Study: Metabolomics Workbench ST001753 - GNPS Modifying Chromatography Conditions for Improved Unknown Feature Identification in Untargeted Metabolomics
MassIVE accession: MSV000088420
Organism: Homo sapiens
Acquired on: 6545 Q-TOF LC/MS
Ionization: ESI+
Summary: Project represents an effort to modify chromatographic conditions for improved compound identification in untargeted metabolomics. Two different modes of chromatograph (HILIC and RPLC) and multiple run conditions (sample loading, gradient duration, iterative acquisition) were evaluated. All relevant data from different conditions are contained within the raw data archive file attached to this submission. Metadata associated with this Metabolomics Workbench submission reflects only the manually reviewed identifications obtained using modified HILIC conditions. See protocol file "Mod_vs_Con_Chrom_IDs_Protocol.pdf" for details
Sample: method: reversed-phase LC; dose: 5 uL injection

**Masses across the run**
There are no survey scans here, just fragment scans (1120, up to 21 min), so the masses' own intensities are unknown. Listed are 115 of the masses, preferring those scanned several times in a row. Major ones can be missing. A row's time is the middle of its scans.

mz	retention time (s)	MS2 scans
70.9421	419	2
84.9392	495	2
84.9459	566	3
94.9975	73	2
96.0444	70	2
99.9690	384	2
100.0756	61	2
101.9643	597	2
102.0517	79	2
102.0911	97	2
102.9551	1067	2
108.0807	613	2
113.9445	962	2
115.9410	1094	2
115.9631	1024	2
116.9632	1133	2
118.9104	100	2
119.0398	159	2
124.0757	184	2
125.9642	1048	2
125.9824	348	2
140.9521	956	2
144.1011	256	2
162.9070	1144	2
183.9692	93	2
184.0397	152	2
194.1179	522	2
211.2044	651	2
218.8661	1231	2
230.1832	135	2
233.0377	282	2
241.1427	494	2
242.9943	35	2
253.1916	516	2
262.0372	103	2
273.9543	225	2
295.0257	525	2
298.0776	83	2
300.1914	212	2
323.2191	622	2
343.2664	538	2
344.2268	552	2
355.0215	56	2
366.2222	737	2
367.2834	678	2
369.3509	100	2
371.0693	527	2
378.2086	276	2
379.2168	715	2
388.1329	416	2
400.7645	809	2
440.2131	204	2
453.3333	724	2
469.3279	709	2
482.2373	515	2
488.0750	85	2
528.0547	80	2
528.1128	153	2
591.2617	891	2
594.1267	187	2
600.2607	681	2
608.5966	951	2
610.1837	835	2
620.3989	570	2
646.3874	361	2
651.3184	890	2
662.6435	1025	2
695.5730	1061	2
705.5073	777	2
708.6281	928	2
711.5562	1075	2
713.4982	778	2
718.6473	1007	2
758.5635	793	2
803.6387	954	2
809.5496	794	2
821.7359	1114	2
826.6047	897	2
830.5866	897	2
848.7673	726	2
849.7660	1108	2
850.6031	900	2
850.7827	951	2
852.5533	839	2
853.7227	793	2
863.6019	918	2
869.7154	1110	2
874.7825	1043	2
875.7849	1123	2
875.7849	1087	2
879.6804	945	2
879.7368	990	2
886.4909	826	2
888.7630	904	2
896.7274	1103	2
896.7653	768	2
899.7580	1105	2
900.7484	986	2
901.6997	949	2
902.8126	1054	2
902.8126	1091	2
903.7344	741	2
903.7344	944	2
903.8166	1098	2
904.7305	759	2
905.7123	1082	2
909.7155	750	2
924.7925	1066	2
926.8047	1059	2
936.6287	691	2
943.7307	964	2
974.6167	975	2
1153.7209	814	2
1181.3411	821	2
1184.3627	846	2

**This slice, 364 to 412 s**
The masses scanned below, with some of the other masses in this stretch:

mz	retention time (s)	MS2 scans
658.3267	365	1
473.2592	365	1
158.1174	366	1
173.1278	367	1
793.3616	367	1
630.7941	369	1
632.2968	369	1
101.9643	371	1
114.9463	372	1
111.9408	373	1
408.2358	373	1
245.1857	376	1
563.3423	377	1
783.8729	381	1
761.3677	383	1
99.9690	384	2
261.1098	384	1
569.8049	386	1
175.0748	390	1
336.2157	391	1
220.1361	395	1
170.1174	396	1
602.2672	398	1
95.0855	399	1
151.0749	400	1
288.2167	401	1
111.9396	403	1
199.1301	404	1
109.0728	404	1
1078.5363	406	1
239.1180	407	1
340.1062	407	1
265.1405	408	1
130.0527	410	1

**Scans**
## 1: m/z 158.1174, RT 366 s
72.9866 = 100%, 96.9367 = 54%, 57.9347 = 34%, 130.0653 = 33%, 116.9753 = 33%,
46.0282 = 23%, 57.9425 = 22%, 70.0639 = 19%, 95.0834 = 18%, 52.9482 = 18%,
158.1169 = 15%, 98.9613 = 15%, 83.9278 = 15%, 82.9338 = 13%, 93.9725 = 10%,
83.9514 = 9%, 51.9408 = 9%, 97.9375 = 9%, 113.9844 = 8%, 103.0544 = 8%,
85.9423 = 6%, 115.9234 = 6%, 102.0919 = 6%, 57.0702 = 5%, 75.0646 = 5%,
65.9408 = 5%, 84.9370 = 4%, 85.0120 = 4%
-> Tentative composition C8H16NO2+. Some main peaks are unassigned, so the spectrum may be mixed.

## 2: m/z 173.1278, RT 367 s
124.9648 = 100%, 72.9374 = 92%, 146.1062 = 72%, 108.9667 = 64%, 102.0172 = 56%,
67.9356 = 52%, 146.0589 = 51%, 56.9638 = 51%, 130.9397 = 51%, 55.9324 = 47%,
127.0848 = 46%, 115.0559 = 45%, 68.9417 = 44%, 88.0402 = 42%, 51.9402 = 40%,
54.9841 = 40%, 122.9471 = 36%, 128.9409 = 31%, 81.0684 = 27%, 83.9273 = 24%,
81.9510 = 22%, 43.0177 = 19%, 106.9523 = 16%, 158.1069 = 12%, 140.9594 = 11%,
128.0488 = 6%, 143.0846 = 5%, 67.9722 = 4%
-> Losses from the precursor: C2H6O to 127.0848. Low-mass fragments fit 88.0402 C3H6NO2+, 43.0177 C2H3O+.

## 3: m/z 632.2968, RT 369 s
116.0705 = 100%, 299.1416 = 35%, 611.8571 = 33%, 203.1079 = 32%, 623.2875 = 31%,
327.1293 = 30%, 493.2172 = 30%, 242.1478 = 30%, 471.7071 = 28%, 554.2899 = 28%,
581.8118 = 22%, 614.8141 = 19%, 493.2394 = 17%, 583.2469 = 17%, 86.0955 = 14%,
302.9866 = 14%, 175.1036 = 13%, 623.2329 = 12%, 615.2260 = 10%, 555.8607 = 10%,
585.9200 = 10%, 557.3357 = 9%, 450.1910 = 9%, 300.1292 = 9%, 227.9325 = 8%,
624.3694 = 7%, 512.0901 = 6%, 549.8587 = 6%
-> Low-mass fragments fit 116.0705 C5H10NO2+, 86.0955 C5H12N+.

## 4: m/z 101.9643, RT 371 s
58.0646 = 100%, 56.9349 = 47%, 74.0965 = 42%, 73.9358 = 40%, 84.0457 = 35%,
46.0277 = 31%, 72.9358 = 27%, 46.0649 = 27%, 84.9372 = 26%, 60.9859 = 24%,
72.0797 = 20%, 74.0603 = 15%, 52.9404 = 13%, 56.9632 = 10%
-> Losses from the precursor: NH3 to 84.9372.

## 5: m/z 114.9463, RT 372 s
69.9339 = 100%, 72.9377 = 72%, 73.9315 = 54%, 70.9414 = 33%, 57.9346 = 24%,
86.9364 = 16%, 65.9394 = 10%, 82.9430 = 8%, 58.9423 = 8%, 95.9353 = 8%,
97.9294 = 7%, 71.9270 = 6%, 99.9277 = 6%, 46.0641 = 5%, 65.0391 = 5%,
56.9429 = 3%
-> Reads as inorganic or metal-containing ion.

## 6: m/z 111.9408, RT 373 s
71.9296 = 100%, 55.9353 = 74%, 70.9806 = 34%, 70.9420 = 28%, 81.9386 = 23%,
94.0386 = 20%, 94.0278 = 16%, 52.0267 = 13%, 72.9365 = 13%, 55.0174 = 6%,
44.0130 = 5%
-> Reads as inorganic or metal-containing ion.

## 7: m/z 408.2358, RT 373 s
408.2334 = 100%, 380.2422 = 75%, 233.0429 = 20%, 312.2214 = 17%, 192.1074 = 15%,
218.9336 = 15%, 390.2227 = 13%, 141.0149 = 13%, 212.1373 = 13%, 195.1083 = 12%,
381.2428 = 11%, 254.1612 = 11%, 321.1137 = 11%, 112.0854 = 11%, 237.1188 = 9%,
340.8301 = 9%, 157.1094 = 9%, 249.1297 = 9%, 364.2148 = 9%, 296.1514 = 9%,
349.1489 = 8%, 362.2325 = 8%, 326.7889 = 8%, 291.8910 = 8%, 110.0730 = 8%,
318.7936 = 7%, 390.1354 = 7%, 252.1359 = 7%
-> Losses from the precursor: H2O to 390.2227, CO to 380.2422.

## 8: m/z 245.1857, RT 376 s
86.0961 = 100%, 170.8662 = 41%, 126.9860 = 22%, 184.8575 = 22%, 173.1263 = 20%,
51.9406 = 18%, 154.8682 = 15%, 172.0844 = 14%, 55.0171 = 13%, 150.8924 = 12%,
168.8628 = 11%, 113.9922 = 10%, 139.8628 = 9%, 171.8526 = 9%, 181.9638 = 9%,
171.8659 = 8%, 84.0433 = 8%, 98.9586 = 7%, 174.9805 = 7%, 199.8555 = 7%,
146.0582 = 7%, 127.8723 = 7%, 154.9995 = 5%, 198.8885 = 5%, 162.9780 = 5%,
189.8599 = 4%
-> Ion C12H25N2O3+, likely [M+H]+ of C12H24N2O3; structure open. Some main peaks are unassigned, so the spectrum may be mixed.

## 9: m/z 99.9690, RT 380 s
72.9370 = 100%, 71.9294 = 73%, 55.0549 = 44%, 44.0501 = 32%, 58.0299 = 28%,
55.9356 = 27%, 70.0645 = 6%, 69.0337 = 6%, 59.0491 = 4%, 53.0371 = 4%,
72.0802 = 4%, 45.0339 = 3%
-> Unknown.

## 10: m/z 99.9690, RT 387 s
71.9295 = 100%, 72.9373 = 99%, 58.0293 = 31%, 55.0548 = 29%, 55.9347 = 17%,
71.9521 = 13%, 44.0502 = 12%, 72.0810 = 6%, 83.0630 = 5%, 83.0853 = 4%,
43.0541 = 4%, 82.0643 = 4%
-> No annotation.

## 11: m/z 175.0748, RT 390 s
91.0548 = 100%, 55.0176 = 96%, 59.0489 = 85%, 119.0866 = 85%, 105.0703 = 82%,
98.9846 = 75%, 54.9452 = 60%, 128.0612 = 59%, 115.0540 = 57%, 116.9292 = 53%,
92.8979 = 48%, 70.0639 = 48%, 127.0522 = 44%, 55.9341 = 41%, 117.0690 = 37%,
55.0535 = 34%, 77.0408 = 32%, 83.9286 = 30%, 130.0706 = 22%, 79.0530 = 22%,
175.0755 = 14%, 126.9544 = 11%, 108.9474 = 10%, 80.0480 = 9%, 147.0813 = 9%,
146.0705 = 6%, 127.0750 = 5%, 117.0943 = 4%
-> Losses from the precursor: C2H4O2 to 115.0540. Low-mass fragments fit 146.0705 C8H8N3+, 115.0540 C9H7+, 105.0703 C8H9+, 91.0548 C7H7+, 70.0639 C4H8N+, 55.0535 C4H7+, 55.0176 C3H3O+. Possible markers: 91.0548 (benzyl or tropylium), 70.0639 (proline immonium).

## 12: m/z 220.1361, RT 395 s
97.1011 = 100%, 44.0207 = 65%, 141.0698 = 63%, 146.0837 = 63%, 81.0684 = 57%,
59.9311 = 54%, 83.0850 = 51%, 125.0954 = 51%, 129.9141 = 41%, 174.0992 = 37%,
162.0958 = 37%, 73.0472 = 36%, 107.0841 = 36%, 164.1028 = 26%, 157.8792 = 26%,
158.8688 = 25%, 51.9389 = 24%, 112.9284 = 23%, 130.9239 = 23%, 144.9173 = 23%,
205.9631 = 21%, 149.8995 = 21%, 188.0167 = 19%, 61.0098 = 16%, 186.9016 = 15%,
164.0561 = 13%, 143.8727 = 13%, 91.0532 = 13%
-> Low-mass fragments fit 97.1011 C7H13+, 83.0850 C6H11+.

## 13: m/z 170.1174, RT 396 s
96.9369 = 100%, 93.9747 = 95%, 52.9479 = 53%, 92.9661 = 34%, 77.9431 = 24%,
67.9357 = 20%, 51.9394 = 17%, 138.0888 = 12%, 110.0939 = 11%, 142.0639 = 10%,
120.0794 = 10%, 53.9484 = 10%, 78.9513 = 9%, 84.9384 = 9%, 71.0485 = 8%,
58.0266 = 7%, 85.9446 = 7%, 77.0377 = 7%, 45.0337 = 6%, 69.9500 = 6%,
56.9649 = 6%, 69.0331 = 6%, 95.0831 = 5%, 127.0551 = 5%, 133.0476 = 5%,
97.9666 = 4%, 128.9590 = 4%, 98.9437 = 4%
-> Tentative composition C9H16NO2+. Some main peaks are unassigned, so the spectrum may be mixed.

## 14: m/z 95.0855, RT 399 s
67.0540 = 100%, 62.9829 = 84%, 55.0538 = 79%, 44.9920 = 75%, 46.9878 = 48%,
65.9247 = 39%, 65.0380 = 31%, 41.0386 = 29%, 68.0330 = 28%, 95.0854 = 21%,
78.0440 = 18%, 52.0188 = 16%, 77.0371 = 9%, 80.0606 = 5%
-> Tentative composition C7H11+. This spectrum alone may not be enough to confirm it. Some main peaks are unassigned, so the spectrum may be mixed.

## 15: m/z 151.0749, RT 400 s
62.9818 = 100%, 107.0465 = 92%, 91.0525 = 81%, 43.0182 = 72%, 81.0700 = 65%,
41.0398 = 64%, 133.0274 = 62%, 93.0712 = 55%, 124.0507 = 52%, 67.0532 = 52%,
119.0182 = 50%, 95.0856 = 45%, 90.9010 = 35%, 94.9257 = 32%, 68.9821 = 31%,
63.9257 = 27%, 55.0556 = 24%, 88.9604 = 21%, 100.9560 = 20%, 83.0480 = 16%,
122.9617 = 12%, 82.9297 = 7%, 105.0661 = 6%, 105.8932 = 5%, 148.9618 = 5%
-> Ion C9H11O2+, likely [M+H]+ of C9H10O2; structure open. Some main peaks are unassigned, so the spectrum may be mixed.

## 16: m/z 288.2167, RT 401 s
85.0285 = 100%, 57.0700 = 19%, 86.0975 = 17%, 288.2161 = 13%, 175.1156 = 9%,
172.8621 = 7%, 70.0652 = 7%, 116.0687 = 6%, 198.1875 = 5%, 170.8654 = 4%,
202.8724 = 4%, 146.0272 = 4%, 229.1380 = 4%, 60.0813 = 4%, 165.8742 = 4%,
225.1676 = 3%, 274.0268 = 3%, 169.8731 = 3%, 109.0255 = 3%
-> Composition C15H30NO4+; not identified further.
Fragment ions: 288.2161 C15H30NO4+ precursor | 86.0975 C5H12N+ | 85.0285 C4H5O2+ | 70.0652 C4H8N+ | 57.0700 C4H9+

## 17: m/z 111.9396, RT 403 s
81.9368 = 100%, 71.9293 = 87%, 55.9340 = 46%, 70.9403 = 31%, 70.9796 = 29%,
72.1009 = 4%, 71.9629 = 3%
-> Reads as inorganic or metal-containing ion.

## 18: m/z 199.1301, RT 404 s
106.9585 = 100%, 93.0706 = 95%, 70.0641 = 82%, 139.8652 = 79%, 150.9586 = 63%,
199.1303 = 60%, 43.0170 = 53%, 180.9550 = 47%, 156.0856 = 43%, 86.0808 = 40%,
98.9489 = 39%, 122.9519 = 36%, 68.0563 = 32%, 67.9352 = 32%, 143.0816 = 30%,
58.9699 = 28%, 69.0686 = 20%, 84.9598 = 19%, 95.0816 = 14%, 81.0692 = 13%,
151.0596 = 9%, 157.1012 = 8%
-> Low-mass fragments fit 69.0686 C5H9+, 43.0170 C2H3O+.

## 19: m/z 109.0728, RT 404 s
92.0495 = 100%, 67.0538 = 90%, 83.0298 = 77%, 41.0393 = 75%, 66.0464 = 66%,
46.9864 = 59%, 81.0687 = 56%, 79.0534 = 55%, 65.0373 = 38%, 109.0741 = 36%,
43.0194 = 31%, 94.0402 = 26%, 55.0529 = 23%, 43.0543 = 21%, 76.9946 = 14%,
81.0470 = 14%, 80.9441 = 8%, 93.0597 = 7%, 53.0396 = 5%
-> Low-mass fragments fit 43.0543 C3H7+, 41.0393 C3H5+.

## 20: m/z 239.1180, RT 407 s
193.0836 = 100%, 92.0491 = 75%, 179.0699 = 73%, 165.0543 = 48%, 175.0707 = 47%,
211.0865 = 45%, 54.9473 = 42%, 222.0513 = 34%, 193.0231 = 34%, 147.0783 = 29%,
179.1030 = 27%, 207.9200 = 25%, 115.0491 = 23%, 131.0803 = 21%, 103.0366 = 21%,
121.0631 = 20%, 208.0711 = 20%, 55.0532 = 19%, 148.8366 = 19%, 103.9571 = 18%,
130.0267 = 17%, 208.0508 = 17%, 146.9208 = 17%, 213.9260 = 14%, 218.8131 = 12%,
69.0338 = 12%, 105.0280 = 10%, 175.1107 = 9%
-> Losses from the precursor: C2H4 to 211.0865. Low-mass fragments fit 131.0803 C5H11N2O2+, 92.0491 C6H6N+, 55.0532 C4H7+.

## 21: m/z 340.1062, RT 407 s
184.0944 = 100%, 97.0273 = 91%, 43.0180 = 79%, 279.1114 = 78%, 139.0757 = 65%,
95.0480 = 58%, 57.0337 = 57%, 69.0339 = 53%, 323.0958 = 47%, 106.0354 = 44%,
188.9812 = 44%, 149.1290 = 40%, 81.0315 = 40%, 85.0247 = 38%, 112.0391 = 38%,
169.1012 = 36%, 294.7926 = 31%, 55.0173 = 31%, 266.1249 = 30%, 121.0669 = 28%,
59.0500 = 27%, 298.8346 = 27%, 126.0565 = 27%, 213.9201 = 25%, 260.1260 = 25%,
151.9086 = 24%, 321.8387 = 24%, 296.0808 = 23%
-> Tentative composition C12H22NO8S+.
Fragment ions: 296.0808 C10H18NO7S+ (loss of C2H4O) | 266.1249 C10H20NO7+ (loss of C2H2OS) | 139.0757 C8H11O2+ | 121.0669 C5H13OS+ | 112.0391 C5H6NO2+ | 97.0273 C5H5O2+ | 95.0480 C6H7O+ | 69.0339 C4H5O+ | 59.0500 C3H7O+ | 57.0337 C3H5O+ | 55.0173 C3H3O+ | 43.0180 C2H3O+

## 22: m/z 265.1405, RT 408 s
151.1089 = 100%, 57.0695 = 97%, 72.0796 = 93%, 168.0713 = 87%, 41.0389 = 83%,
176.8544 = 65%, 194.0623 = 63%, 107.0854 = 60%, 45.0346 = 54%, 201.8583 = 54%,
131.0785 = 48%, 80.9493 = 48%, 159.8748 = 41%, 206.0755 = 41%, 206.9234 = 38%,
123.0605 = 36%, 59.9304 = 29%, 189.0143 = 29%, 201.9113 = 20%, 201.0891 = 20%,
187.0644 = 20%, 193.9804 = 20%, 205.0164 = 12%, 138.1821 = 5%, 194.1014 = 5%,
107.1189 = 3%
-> Low-mass fragments fit 107.0854 C8H11+, 72.0796 C4H10N+, 57.0695 C4H9+, 45.0346 C2H5O+, 41.0389 C3H5+.

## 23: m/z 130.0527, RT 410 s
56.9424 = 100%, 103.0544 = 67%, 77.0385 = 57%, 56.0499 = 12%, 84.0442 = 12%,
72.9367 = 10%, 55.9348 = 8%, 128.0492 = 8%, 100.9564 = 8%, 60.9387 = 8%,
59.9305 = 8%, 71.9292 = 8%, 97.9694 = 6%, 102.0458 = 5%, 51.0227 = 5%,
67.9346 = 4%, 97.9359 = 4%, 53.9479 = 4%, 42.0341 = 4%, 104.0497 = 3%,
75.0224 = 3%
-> No confident match or formula.

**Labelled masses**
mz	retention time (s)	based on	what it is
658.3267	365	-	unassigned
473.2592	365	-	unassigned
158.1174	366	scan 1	tentatively C8H16NO2+ (the spectrum may be mixed)
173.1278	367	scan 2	unassigned
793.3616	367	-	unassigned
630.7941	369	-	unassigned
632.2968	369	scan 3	unassigned
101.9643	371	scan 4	unassigned
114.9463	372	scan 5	probably an inorganic or metal-containing ion
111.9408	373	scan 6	probably an inorganic or metal-containing ion
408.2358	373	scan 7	unassigned
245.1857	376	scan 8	probably C12H24N2O3 [M+H]+ (the spectrum may be mixed)
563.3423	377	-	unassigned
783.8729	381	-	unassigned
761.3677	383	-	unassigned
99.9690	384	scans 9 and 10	unassigned
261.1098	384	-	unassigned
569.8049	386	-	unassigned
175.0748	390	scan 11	unassigned
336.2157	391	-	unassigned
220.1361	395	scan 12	unassigned
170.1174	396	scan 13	tentatively C9H16NO2+ (the spectrum may be mixed)
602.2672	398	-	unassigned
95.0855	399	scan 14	tentatively C7H11+ (the spectrum may be mixed)
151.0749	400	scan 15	probably C9H10O2 [M+H]+ (the spectrum may be mixed)
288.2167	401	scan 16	C15H30NO4+
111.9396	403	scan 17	probably an inorganic or metal-containing ion
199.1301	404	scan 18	unassigned
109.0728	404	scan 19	unassigned
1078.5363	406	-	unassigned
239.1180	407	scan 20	unassigned
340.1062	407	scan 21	tentatively C12H22NO8S+
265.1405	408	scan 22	unassigned
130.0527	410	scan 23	unassigned